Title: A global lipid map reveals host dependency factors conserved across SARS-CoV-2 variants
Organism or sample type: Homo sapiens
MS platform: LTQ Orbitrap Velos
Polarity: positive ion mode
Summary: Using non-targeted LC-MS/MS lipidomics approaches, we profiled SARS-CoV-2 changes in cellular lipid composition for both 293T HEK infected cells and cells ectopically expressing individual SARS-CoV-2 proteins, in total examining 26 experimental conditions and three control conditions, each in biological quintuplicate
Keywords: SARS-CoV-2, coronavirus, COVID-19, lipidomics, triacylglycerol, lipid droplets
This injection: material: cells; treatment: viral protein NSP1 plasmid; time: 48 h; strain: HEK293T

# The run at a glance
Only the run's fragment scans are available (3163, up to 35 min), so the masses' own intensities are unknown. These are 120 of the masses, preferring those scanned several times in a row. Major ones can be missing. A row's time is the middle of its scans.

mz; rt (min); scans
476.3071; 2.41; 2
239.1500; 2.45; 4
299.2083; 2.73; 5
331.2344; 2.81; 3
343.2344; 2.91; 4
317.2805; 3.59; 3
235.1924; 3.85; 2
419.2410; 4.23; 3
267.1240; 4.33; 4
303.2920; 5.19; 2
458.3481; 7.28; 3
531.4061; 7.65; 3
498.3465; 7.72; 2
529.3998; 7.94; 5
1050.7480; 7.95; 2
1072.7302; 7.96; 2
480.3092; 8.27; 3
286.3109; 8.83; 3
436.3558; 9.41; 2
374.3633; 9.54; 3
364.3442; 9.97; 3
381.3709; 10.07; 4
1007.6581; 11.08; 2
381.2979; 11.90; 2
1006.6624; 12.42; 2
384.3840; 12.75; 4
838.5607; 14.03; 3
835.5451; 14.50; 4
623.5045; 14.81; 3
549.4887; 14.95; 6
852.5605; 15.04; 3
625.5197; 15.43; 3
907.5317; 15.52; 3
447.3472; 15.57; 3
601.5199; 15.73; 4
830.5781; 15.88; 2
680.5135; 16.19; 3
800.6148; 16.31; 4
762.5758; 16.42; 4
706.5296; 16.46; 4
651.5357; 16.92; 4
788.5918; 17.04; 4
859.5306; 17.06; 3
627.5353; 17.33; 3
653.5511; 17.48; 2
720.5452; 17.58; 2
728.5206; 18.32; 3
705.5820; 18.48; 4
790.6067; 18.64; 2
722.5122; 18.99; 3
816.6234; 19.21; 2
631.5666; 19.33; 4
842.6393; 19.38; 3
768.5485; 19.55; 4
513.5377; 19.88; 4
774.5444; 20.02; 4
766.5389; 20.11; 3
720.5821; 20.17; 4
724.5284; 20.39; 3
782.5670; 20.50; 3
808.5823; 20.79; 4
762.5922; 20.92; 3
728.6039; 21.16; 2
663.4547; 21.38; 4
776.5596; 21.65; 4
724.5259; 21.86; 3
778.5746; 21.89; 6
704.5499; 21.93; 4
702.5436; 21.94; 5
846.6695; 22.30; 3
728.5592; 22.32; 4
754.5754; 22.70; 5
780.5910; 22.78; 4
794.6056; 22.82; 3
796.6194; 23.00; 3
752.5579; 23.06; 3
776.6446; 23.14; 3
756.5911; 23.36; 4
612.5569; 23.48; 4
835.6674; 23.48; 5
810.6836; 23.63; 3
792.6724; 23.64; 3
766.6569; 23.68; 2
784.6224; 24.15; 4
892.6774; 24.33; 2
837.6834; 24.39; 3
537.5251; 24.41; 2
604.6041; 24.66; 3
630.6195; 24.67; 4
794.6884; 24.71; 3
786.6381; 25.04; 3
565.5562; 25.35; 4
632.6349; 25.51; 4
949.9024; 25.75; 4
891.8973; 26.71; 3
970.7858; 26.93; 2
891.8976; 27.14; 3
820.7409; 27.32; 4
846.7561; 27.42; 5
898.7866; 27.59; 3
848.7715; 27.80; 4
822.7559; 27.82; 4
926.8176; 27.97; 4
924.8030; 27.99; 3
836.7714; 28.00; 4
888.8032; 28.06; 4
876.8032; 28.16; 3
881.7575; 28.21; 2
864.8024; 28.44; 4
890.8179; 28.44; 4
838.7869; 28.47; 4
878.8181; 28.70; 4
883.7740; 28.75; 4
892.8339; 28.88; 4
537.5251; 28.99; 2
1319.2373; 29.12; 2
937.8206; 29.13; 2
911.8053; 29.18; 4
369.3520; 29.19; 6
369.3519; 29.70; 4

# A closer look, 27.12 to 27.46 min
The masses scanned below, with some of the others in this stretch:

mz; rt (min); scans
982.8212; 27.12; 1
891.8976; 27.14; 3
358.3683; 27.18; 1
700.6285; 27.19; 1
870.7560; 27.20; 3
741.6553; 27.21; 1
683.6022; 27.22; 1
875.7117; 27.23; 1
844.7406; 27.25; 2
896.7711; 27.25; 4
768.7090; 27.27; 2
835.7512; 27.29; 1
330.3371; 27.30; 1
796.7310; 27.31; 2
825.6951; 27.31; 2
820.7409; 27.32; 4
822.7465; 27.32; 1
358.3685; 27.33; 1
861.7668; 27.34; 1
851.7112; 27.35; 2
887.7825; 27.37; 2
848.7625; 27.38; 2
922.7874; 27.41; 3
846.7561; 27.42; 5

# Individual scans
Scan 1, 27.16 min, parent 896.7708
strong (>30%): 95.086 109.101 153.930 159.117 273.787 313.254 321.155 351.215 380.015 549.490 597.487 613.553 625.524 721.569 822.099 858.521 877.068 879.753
Likely formula C57H98O6 ([M+NH4]+, ion C57H102NO6+).

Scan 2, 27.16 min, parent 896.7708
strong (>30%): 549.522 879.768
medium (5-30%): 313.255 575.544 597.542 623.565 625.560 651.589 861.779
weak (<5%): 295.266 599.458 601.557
Tentative composition C57H102NO6+. Likely class: Glycerolipids.
Peak formulas, by exact mass:
- 879.768 C57H101NO5+•
- 623.565 C42H73NO2+•
- 575.544 C41H69N+•

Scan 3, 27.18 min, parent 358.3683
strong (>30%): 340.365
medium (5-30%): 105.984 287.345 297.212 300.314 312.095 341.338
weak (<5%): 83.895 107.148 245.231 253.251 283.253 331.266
Tentative composition C22H48NO2+.

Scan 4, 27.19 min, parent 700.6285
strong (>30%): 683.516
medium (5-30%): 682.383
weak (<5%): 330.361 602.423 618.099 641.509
Tentative composition C42H86NO4S+. This scan alone may not settle the call. Some main peaks are unassigned, so the spectrum may be mixed.

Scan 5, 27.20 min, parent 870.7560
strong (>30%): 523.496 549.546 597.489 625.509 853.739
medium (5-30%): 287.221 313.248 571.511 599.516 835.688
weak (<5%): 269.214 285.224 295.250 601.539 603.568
The ion is C55H100NO6+.

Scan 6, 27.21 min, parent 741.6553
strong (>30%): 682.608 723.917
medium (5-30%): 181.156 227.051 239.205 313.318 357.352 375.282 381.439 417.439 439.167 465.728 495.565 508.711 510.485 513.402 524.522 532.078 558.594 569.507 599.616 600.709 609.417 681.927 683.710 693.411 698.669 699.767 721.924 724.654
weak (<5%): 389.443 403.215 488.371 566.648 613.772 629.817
Tentative composition C44H89N2O4S+. This ion alone may not settle the call.

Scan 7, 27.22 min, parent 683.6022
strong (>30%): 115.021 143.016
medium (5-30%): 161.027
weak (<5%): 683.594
Tentative composition C42H83O4S+.
Peak formulas, by exact mass:
- 683.594 C42H83O4S+ precursor
- 161.027 C6H9O3S+
- 143.016 C6H7O2S+
- 115.021 C5H7OS+

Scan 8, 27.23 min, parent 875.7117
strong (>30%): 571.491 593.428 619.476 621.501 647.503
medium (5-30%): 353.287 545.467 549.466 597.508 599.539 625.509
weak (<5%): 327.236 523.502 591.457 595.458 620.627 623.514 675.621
Tentative composition C55H96NaO6+. This ion alone may not settle the call.

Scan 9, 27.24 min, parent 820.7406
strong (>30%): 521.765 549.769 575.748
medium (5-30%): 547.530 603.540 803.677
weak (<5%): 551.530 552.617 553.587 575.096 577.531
Tentative composition C51H98NO6+. This scan alone may not settle the call. Some main peaks are unassigned, so the spectrum may be mixed.

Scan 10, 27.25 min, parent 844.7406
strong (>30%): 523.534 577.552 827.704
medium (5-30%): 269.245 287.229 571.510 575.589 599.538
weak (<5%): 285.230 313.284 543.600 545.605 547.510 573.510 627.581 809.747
Tentative composition C53H98NO6+.

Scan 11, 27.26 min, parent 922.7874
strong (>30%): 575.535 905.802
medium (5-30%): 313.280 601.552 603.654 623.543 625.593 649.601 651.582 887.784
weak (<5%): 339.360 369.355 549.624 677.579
Tentative composition C59H104NO6+.

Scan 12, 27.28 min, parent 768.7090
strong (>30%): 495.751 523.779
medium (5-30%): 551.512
Tentative composition C47H94NO6+. Some main peaks are unassigned, so the spectrum may be mixed.

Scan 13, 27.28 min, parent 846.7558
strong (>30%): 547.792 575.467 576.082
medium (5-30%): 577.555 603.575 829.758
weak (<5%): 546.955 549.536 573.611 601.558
Tentative composition C53H100NO6+. Some main peaks are unassigned, so the spectrum may be mixed.

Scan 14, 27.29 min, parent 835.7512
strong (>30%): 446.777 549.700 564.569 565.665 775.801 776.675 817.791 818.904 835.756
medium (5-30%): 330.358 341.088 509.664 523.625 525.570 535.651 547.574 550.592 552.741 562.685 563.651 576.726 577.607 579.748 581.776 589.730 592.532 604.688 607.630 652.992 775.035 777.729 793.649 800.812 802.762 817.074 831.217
Tentative composition C51H99N2O6+. This ion alone may not settle the call.

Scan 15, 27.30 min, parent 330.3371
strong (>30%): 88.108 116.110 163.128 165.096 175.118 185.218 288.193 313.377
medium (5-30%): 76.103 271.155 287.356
Tentative composition C20H44NO2+. Some main peaks are unassigned, so the spectrum may be mixed.

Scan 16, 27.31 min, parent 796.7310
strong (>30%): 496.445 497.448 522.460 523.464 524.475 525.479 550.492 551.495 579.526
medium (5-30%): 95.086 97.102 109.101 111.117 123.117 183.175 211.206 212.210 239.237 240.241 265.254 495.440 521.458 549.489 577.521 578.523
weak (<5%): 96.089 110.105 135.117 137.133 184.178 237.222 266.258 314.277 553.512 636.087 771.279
Tentative composition C49H96NO6+. What was isolated is the M+2 isotope of that ion.

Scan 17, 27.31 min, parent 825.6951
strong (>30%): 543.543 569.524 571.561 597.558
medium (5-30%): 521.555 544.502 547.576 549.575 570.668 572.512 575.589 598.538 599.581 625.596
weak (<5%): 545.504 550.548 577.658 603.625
The ion is C51H94NaO6+. This scan alone may not settle the call.

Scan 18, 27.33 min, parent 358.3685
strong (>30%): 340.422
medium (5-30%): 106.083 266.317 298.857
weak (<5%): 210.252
Tentative composition C22H48NO2+.

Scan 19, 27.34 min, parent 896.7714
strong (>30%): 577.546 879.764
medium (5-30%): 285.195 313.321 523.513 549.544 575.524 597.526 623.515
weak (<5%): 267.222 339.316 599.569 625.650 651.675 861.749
Tentative composition C57H102NO6+.

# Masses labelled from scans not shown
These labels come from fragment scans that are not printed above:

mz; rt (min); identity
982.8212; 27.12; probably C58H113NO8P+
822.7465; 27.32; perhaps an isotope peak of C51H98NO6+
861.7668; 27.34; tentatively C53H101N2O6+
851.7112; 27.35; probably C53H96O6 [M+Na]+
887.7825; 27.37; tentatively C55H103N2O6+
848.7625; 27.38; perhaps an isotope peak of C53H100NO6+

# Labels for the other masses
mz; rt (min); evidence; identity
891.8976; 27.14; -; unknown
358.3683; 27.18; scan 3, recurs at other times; tentatively C22H48NO2+ (perhaps background, or a peak's tail)
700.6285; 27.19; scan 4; tentatively C42H86NO4S+ (the spectrum may be mixed)
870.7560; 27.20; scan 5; probably C55H100NO6+
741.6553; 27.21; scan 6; tentatively C44H89N2O4S+
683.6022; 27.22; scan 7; tentatively C42H83O4S+
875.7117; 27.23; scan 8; tentatively C55H96NaO6+
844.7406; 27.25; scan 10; tentatively C53H98NO6+
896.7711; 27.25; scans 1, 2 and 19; probably C57H98O6 [M+NH4]+
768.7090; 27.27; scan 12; tentatively C47H94NO6+ (the spectrum may be mixed)
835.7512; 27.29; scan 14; tentatively C51H99N2O6+
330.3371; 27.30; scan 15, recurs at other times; tentatively C20H44NO2+ (the spectrum may be mixed) (perhaps background, or a peak's tail)
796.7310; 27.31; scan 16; perhaps an isotope peak of C49H96NO6+
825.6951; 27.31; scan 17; probably C51H94NaO6+
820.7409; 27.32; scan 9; tentatively C51H98NO6+ (the spectrum may be mixed)
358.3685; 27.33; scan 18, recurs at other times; tentatively C22H48NO2+ (perhaps background, or a peak's tail)
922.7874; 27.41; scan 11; tentatively C59H104NO6+
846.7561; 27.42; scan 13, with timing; probably [M+NH4]+ of the molecule that gives 851.7112 (C53H96O6)

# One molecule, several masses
- At 27.35 min, 2 masses probably come from one molecule, C53H96O6: 851.7112 [M+Na]+ and 846.7561 [M+NH4]+.